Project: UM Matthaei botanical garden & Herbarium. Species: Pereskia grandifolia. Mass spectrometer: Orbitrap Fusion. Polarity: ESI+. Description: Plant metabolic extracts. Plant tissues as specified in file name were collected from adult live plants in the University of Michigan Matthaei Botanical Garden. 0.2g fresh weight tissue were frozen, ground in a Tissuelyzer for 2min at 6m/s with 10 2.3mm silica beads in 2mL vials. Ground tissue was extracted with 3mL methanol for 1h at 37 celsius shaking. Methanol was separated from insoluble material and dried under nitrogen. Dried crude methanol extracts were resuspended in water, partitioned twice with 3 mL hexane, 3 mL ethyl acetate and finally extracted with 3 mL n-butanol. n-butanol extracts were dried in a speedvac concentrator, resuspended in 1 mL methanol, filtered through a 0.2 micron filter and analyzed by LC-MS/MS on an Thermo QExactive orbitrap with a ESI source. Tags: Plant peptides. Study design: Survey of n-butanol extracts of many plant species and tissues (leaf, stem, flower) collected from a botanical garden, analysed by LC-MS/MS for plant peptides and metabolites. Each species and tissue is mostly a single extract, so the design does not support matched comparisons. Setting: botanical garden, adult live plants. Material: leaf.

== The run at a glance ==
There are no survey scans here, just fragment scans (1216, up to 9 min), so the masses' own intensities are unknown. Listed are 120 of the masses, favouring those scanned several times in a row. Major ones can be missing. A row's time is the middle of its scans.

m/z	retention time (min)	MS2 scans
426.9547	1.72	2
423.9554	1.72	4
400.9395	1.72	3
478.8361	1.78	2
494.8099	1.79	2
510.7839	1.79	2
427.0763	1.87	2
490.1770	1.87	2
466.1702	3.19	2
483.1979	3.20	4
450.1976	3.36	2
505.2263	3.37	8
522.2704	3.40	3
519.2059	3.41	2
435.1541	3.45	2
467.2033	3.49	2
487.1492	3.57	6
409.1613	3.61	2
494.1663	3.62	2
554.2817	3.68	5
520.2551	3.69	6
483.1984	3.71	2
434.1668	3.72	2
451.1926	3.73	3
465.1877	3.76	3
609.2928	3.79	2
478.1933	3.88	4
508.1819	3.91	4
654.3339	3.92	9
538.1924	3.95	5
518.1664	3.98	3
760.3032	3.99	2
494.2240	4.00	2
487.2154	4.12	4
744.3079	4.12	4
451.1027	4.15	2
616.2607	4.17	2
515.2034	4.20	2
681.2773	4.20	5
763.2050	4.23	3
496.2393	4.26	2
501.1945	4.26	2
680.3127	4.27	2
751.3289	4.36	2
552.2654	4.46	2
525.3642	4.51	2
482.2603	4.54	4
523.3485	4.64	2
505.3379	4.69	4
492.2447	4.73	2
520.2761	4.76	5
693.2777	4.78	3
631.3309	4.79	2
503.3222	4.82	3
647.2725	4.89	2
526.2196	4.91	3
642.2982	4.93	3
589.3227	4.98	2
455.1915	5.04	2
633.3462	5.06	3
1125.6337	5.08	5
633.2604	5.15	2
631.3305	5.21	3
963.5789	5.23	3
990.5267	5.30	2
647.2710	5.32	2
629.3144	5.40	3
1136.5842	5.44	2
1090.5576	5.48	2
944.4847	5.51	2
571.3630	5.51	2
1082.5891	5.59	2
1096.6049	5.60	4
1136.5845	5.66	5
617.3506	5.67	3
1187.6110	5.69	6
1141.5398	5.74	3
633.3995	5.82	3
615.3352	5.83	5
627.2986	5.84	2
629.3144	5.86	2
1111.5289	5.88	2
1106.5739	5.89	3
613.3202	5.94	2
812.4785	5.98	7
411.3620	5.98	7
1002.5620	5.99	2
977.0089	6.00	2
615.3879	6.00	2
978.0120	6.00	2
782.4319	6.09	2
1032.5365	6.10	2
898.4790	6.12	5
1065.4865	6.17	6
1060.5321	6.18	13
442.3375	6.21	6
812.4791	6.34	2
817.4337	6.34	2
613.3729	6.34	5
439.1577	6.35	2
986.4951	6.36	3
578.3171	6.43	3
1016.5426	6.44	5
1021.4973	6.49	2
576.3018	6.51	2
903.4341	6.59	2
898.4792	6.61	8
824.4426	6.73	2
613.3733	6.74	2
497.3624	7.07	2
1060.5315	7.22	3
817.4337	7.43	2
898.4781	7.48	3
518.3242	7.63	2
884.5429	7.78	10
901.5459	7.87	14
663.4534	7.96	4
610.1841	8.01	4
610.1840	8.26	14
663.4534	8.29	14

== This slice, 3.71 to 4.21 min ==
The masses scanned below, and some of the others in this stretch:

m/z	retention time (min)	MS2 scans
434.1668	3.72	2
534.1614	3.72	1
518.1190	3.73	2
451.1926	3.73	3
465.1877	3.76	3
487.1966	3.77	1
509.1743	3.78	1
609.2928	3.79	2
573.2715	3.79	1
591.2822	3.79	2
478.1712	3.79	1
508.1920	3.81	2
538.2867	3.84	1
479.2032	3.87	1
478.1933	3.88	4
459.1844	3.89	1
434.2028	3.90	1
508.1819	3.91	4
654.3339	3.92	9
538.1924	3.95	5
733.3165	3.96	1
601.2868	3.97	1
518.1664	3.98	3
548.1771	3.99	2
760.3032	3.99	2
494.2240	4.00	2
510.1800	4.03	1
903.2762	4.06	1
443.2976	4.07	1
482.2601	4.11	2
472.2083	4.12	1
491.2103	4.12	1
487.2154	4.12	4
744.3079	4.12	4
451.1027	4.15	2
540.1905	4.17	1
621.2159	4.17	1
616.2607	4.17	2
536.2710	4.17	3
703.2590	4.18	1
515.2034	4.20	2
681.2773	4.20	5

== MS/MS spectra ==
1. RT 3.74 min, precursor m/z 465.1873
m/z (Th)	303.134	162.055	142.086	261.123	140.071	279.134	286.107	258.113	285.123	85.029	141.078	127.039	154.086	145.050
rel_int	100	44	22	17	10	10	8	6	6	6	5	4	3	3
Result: Likely formula C22H28N2O9 ([M+H]+, ion C22H29N2O9+). This scan alone may not settle the call.
Peaks: m/z 85.029 C4H5O2+; m/z 140.071 C7H10NO2+; m/z 142.086 C7H12NO2+; m/z 162.055 C9H8NO2+; m/z 258.113 C15H16NO3+; m/z 261.123 C14H17N2O3+; m/z 279.134 C14H19N2O4+; m/z 285.123 C16H17N2O3+; m/z 286.107 C16H16NO4+; m/z 303.134 C16H19N2O4+

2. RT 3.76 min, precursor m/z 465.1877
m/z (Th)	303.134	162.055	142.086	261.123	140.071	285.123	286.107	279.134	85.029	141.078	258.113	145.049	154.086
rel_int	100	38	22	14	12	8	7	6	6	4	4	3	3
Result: Likely formula C22H28N2O9 ([M+H]+, ion C22H29N2O9+). This scan alone may not settle the call.
Peaks: m/z 85.029 C4H5O2+; m/z 140.071 C7H10NO2+; m/z 142.086 C7H12NO2+; m/z 162.055 C9H8NO2+; m/z 258.113 C15H16NO3+; m/z 261.123 C14H17N2O3+; m/z 279.134 C14H19N2O4+; m/z 285.123 C16H17N2O3+; m/z 286.107 C16H16NO4+; m/z 303.134 C16H19N2O4+

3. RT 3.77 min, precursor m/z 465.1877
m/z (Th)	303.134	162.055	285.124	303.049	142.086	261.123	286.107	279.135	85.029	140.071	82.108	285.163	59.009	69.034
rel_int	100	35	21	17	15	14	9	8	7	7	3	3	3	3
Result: Likely formula C22H28N2O9 ([M+H]+, ion C22H29N2O9+). This scan alone may not settle the call.
Peaks: m/z 85.029 C4H5O2+; m/z 140.071 C7H10NO2+; m/z 142.086 C7H12NO2+; m/z 162.055 C9H8NO2+; m/z 261.123 C14H17N2O3+; m/z 279.135 C14H19N2O4+; m/z 285.124 C16H17N2O3+; m/z 286.107 C16H16NO4+; m/z 303.049 C15H11O7+; m/z 303.134 C16H19N2O4+

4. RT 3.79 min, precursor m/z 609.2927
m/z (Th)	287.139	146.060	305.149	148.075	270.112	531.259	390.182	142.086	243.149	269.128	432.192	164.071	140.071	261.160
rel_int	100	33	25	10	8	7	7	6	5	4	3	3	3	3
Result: Small ions: 148.075 C9H10NO+, 142.086 C7H12NO2+. No formula scored well. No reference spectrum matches.

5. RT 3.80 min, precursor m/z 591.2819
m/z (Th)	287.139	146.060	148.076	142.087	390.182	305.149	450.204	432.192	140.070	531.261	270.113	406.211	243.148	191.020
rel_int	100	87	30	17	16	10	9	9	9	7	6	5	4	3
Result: Small ions: 142.087 C7H12NO2+, 140.070 C7H10NO2+. No formula scored well. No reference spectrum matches.

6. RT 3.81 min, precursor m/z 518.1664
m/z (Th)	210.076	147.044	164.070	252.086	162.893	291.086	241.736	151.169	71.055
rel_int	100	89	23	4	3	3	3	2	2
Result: Ranked ion formulas (unconfirmed): C25H28NO11+, score 0.24. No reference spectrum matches.

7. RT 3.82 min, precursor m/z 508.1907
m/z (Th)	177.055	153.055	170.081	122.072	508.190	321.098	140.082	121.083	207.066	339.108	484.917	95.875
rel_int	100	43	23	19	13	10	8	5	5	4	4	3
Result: Small ions: 170.081 C8H12NO3+, 153.055 C8H9O3+, 140.082 C6H10N3O+, 122.072 C6H8N3+. No formula scored well. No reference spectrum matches.

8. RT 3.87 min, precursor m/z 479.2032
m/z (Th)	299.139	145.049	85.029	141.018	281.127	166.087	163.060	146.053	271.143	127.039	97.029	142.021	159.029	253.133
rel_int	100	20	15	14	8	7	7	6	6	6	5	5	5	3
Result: Small ions: 166.087 C9H12NO2+, 163.060 C6H11O5+, 145.049 C6H9O4+, 141.018 C6H5O4+, 127.039 C6H7O3+. No formula scored well. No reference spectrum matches.

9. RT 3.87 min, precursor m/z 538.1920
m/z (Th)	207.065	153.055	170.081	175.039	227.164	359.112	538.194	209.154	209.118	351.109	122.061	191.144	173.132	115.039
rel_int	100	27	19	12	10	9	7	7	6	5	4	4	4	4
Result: Tentative composition C25H32NO12+.
Peaks: m/z 153.055 C8H9O3+; m/z 170.081 C8H12NO3+; m/z 173.132 C13H17+; m/z 175.039 C10H7O3+; m/z 207.065 C11H11O4+; m/z 209.118 C12H17O3+; m/z 209.154 C13H21O2+; m/z 227.164 C13H23O3+; m/z 359.112 C19H19O7+; m/z 538.194 C25H32NO12+ precursor

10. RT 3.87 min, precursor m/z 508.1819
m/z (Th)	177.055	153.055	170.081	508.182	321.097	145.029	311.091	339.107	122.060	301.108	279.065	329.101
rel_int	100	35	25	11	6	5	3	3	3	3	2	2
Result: Likely formula C24H29NO11 ([M+H]+, ion C24H30NO11+). This scan alone may not settle the call.
Chance of each structure for C24H29NO11 [M+H]+: COc1cc(C=CC(=O)OCC2OC(OCc3cnc(C)c(O)c3CO)C(O)C(O)C2O)ccc1O (in silico) (0.14); other (0.86)
Peaks: m/z 145.029 C9H5O2+; m/z 153.055 C8H9O3+; m/z 170.081 C8H12NO3+; m/z 177.055 C10H9O3+; m/z 321.097 C16H17O7+; m/z 508.182 C24H30NO11+ precursor

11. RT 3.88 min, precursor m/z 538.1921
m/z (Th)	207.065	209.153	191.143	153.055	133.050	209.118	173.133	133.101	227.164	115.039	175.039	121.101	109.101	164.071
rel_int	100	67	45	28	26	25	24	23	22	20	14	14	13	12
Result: Tentative composition C25H32NO12+.
Peaks: m/z 109.101 C8H13+; m/z 115.039 C5H7O3+; m/z 121.101 C9H13+; m/z 133.050 C5H9O4+; m/z 133.101 C10H13+; m/z 153.055 C8H9O3+; m/z 164.071 C9H10NO2+; m/z 173.133 C13H17+; m/z 175.039 C10H7O3+; m/z 191.143 C13H19O+; m/z 207.065 C11H11O4+; m/z 209.118 C12H17O3+; m/z 209.153 C13H21O2+; m/z 227.164 C13H23O3+

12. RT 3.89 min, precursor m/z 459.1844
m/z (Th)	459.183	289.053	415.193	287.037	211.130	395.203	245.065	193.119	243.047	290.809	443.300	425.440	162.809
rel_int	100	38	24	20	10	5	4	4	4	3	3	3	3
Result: Likely formula C19H32O11 ([M+Na]+, ion C19H32NaO11+).
Peaks: m/z 193.119 C10H18NaO2+; m/z 211.130 C10H20NaO3+; m/z 243.047 C8H12NaO7+; m/z 245.065 C10H13O7+; m/z 287.037 C9H12NaO9+; m/z 289.053 C9H14NaO9+; m/z 415.193 C18H32NaO9+ loss of CO2; m/z 459.183 C19H32NaO11+ precursor

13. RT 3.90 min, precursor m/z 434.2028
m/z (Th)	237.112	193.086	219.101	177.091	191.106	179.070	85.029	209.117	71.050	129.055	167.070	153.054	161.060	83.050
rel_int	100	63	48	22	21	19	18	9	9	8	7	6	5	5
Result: Likely formula C19H28O10 ([M+NH4]+, ion C19H32NO10+).
Peaks: m/z 71.050 C4H7O+; m/z 83.050 C5H7O+; m/z 85.029 C4H5O2+; m/z 129.055 C6H9O3+; m/z 153.054 C8H9O3+; m/z 161.060 C10H9O2+; m/z 167.070 C9H11O3+; m/z 177.091 C11H13O2+; m/z 179.070 C10H11O3+; m/z 191.106 C12H15O2+; m/z 193.086 C11H13O3+; m/z 209.117 C12H17O3+; m/z 219.101 C13H15O3+; m/z 237.112 C13H17O4+

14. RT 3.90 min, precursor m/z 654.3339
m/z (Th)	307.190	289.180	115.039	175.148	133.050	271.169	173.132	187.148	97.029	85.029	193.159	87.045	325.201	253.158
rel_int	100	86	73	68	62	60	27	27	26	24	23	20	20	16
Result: Likely formula C29H48O15 ([M+NH4]+, ion C29H52NO15+).
Peaks: m/z 85.029 C4H5O2+; m/z 87.045 C4H7O2+; m/z 97.029 C5H5O2+; m/z 115.039 C5H7O3+; m/z 133.050 C5H9O4+; m/z 173.132 C13H17+; m/z 175.148 C13H19+; m/z 187.148 C14H19+; m/z 193.159 C13H21O+; m/z 253.158 C18H21O+; m/z 271.169 C18H23O2+; m/z 289.180 C18H25O3+; m/z 307.190 C18H27O4+; m/z 325.201 C18H29O5+

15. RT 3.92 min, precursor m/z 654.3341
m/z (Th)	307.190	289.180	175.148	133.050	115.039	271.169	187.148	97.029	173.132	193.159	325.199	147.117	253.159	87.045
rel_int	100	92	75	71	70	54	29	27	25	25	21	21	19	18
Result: Likely formula C29H48O15 ([M+NH4]+, ion C29H52NO15+).
Peaks: m/z 87.045 C4H7O2+; m/z 97.029 C5H5O2+; m/z 115.039 C5H7O3+; m/z 133.050 C5H9O4+; m/z 147.117 C11H15+; m/z 173.132 C13H17+; m/z 175.148 C13H19+; m/z 187.148 C14H19+; m/z 193.159 C13H21O+; m/z 253.159 C18H21O+; m/z 271.169 C18H23O2+; m/z 289.180 C18H25O3+; m/z 307.190 C18H27O4+

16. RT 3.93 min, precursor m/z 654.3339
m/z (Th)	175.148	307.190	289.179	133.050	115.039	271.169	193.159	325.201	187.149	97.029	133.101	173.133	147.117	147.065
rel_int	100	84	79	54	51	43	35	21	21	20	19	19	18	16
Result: Likely formula C29H48O15 ([M+NH4]+, ion C29H52NO15+).
Peaks: m/z 97.029 C5H5O2+; m/z 115.039 C5H7O3+; m/z 133.050 C5H9O4+; m/z 133.101 C10H13+; m/z 147.065 C6H11O4+; m/z 147.117 C11H15+; m/z 173.133 C13H17+; m/z 175.148 C13H19+; m/z 187.149 C14H19+; m/z 193.159 C13H21O+; m/z 271.169 C18H23O2+; m/z 289.179 C18H25O3+; m/z 307.190 C18H27O4+; m/z 325.201 C18H29O5+

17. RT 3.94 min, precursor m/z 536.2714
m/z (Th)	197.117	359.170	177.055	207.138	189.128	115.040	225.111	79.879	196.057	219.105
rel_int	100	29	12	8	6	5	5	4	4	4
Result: Likely formula C24H38O12 ([M+NH4]+, ion C24H42NO12+). This scan alone may not settle the call.
Peaks: m/z 115.040 C5H7O3+; m/z 177.055 C10H9O3+; m/z 189.128 C13H17O+; m/z 197.117 C11H17O3+; m/z 207.138 C13H19O2+; m/z 359.170 C17H27O8+

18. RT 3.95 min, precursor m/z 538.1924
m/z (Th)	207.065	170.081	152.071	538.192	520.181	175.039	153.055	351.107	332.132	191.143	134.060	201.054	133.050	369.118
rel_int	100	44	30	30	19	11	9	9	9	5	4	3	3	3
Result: The ion is C25H32NO12+.
Peaks: m/z 152.071 C8H10NO2+; m/z 153.055 C8H9O3+; m/z 170.081 C8H12NO3+; m/z 175.039 C10H7O3+; m/z 191.143 C13H19O+; m/z 207.065 C11H11O4+; m/z 351.107 C17H19O8+; m/z 520.181 C25H30NO11+ loss of H2O; m/z 538.192 C25H32NO12+ precursor

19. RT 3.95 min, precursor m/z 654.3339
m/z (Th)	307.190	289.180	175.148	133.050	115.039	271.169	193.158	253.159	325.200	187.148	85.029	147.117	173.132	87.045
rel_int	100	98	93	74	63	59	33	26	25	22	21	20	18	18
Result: Likely formula C29H48O15 ([M+NH4]+, ion C29H52NO15+).
Peaks: m/z 85.029 C4H5O2+; m/z 87.045 C4H7O2+; m/z 115.039 C5H7O3+; m/z 133.050 C5H9O4+; m/z 147.117 C11H15+; m/z 173.132 C13H17+; m/z 175.148 C13H19+; m/z 187.148 C14H19+; m/z 193.158 C13H21O+; m/z 253.159 C18H21O+; m/z 271.169 C18H23O2+; m/z 289.180 C18H25O3+; m/z 307.190 C18H27O4+; m/z 325.200 C18H29O5+

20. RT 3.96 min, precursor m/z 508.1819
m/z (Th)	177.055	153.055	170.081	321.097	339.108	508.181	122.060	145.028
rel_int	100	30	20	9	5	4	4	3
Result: Likely formula C24H29NO11 ([M+H]+, ion C24H30NO11+). This scan alone may not settle the call.
Chance of each structure for C24H29NO11 [M+H]+: COc1cc(C=CC(=O)OCC2OC(OCc3cnc(C)c(O)c3CO)C(O)C(O)C2O)ccc1O (in silico) (0.15); other (0.85)
Peaks: m/z 153.055 C8H9O3+; m/z 170.081 C8H12NO3+; m/z 177.055 C10H9O3+; m/z 321.097 C16H17O7+; m/z 339.108 C16H19O8+; m/z 508.181 C24H30NO11+ precursor

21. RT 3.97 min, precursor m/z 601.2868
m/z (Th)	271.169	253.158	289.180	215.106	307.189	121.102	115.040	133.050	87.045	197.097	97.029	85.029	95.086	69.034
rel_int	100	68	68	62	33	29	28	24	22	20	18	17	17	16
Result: The ion is C29H45O13+.
Peaks: m/z 69.034 C4H5O+; m/z 85.029 C4H5O2+; m/z 87.045 C4H7O2+; m/z 95.086 C7H11+; m/z 97.029 C5H5O2+; m/z 115.040 C5H7O3+; m/z 121.102 C9H13+; m/z 133.050 C5H9O4+; m/z 215.106 C14H15O2+; m/z 253.158 C18H21O+; m/z 271.169 C18H23O2+; m/z 289.180 C18H25O3+

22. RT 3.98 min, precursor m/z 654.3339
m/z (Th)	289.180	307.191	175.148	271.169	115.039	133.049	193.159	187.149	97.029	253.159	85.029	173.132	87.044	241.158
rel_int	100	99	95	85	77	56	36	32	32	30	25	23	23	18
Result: Likely formula C29H48O15 ([M+NH4]+, ion C29H52NO15+).
Peaks: m/z 85.029 C4H5O2+; m/z 87.044 C4H7O2+; m/z 97.029 C5H5O2+; m/z 115.039 C5H7O3+; m/z 133.049 C5H9O4+; m/z 173.132 C13H17+; m/z 175.148 C13H19+; m/z 187.149 C14H19+; m/z 193.159 C13H21O+; m/z 241.158 C17H21O+; m/z 253.159 C18H21O+; m/z 271.169 C18H23O2+; m/z 289.180 C18H25O3+; m/z 307.191 C18H27O4+

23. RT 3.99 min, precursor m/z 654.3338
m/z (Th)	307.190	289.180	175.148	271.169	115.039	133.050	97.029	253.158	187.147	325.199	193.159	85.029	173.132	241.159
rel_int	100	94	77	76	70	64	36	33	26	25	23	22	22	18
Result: Likely formula C29H48O15 ([M+NH4]+, ion C29H52NO15+).
Peaks: m/z 85.029 C4H5O2+; m/z 97.029 C5H5O2+; m/z 115.039 C5H7O3+; m/z 133.050 C5H9O4+; m/z 173.132 C13H17+; m/z 175.148 C13H19+; m/z 187.147 C14H19+; m/z 193.159 C13H21O+; m/z 241.159 C17H21O+; m/z 253.158 C18H21O+; m/z 271.169 C18H23O2+; m/z 289.180 C18H25O3+; m/z 307.190 C18H27O4+

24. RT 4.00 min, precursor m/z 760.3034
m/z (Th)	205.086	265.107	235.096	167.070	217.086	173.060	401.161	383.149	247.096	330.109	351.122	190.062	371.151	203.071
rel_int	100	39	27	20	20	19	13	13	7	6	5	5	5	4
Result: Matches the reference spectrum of Eleutheroside E. Formula C34H46O18, ion [M+NH4]+, structure COc1cc(C2OCC3C(c4cc(OC)c(OC5OC(CO)C(O)C(O)C5O)c(OC)c4)OCC23)cc(OC)c1OC1OC(CO)C(O)C(O)C1O. Regioisomers cannot be ruled out by MS2.
Peaks: m/z 167.070 C9H11O3+; m/z 173.060 C11H9O2+; m/z 203.071 C12H11O3+; m/z 205.086 C12H13O3+; m/z 217.086 C13H13O3+; m/z 235.096 C13H15O4+; m/z 247.096 C14H15O4+; m/z 265.107 C14H17O5+; m/z 351.122 C21H19O5+; m/z 383.149 C22H23O6+; m/z 401.161 C22H25O7+

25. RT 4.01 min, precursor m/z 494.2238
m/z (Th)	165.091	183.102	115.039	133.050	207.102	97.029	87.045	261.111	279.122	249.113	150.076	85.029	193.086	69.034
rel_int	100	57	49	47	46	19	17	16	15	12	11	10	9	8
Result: Level 4: C21H32O12 | [M+NH4]+.
Peaks: m/z 69.034 C4H5O+; m/z 85.029 C4H5O2+; m/z 87.045 C4H7O2+; m/z 97.029 C5H5O2+; m/z 115.039 C5H7O3+; m/z 133.050 C5H9O4+; m/z 150.076 C5H12NO4+; m/z 165.091 C10H13O2+; m/z 183.102 C10H15O3+; m/z 193.086 C11H13O3+; m/z 207.102 C12H15O3+; m/z 249.113 C14H17O4+; m/z 261.111 C15H17O4+

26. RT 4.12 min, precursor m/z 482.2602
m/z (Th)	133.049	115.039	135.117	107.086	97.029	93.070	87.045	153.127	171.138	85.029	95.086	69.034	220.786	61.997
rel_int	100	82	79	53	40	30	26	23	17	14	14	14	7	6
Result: Likely formula C21H36O11 ([M+NH4]+, ion C21H40NO11+).
Peaks: m/z 69.034 C4H5O+; m/z 85.029 C4H5O2+; m/z 87.045 C4H7O2+; m/z 93.070 C7H9+; m/z 95.086 C7H11+; m/z 97.029 C5H5O2+; m/z 107.086 C8H11+; m/z 115.039 C5H7O3+; m/z 133.049 C5H9O4+; m/z 135.117 C10H15+; m/z 153.127 C10H17O+; m/z 171.138 C10H19O2+

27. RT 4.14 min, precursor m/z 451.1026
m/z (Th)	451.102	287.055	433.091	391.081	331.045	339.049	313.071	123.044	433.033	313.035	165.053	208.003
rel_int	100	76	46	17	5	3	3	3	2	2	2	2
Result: The ion is C24H19O9+.
Peaks: m/z 287.055 C15H11O6+; m/z 313.071 C17H13O6+; m/z 331.045 C16H11O8+; m/z 339.049 C18H11O7+; m/z 391.081 C22H15O7+ loss of C2H4O2; m/z 433.091 C24H17O8+ loss of H2O; m/z 451.102 C24H19O9+ precursor

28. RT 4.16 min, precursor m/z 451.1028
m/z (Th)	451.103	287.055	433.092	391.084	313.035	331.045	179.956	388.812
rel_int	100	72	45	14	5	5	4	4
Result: Likely formula C24H18O9 ([M+H]+, ion C24H19O9+).
Chance of each structure for C24H18O9 [M+H]+: O=C(O)CC(c1cccc(O)c1)c1c(O)cc(O)c2c(=O)cc(-c3ccc(O)c(O)c3)oc12 (in silico) (0.10); O=C(O)CC(c1cccc(O)c1)c1c(O)cc(O)c2c(=O)c(O)c(-c3cccc(O)c3)oc12 (in silico) (0.06); other (0.84)
Peaks: m/z 287.055 C15H11O6+; m/z 313.035 C16H9O7+; m/z 331.045 C16H11O8+; m/z 433.092 C24H17O8+ loss of H2O; m/z 451.103 C24H19O9+ precursor

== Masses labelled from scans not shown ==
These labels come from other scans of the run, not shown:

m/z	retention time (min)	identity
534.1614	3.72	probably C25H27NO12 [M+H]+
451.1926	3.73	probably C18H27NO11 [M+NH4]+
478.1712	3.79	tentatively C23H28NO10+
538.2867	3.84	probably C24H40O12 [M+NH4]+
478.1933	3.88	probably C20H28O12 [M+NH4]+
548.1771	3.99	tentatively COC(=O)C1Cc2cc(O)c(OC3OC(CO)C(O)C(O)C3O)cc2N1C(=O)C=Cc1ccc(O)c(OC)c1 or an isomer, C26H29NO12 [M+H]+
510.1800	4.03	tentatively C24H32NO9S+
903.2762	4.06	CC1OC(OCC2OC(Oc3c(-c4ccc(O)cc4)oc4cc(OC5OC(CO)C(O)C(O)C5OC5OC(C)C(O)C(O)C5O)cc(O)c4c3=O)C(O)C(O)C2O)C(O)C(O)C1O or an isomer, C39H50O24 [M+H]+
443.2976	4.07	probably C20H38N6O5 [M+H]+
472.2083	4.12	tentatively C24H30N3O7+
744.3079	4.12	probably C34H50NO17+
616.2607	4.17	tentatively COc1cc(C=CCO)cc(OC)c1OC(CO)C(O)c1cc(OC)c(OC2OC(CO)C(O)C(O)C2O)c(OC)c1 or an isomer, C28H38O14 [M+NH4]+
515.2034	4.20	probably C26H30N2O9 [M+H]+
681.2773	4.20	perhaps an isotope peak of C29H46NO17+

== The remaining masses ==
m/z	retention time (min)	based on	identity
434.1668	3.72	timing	probably [M+H]+ of the molecule that gives 451.1926 (C18H27NO11)
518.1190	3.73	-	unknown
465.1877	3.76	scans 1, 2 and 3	probably C22H28N2O9 [M+H]+
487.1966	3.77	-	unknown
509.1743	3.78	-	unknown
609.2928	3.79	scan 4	unknown
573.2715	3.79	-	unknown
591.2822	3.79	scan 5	unknown
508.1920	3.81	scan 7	unknown
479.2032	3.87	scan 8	unknown
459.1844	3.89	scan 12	probably C19H32O11 [M+Na]+
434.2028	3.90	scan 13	probably C19H28O10 [M+NH4]+
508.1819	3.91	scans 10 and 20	probably C24H29NO11 [M+H]+
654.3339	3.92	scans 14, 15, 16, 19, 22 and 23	probably C29H48O15 [M+NH4]+
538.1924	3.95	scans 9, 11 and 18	tentatively C25H32NO12+
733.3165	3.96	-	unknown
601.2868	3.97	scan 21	C29H45O13+
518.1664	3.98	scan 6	unknown
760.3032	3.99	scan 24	putatively Eleutheroside E or an isomer, C34H46O18 [M+NH4]+
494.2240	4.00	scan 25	probably C21H32O12 [M+NH4]+
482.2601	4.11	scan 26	probably C21H36O11 [M+NH4]+
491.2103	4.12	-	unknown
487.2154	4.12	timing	probably [M+Na]+ of the molecule that gives 482.2601 (C21H36O11)
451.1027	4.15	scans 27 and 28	probably C24H18O9 [M+H]+
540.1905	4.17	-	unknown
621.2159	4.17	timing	probably [M+Na]+ of the molecule that gives 616.2607 (C28H38O14)
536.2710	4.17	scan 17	probably C24H38O12 [M+NH4]+
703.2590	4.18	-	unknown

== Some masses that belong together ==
- At 3.73 min, 2 masses probably come from one molecule, C18H27NO11: 451.1926 [M+NH4]+ and 434.1668 [M+H]+.
- At 4.11 min, 2 masses probably come from one molecule, C21H36O11: 482.2601 [M+NH4]+ and 487.2154 [M+Na]+.
- At 4.17 min, 2 masses probably come from one molecule, tentatively COc1cc(C=CCO)cc(OC)c1OC(CO)C(O)c1cc(OC)c(OC2OC(CO)C(O)C(O)C2O)c(OC)c1 or an isomer (C28H38O14): 616.2607 [M+NH4]+ and 621.2159 [M+Na]+.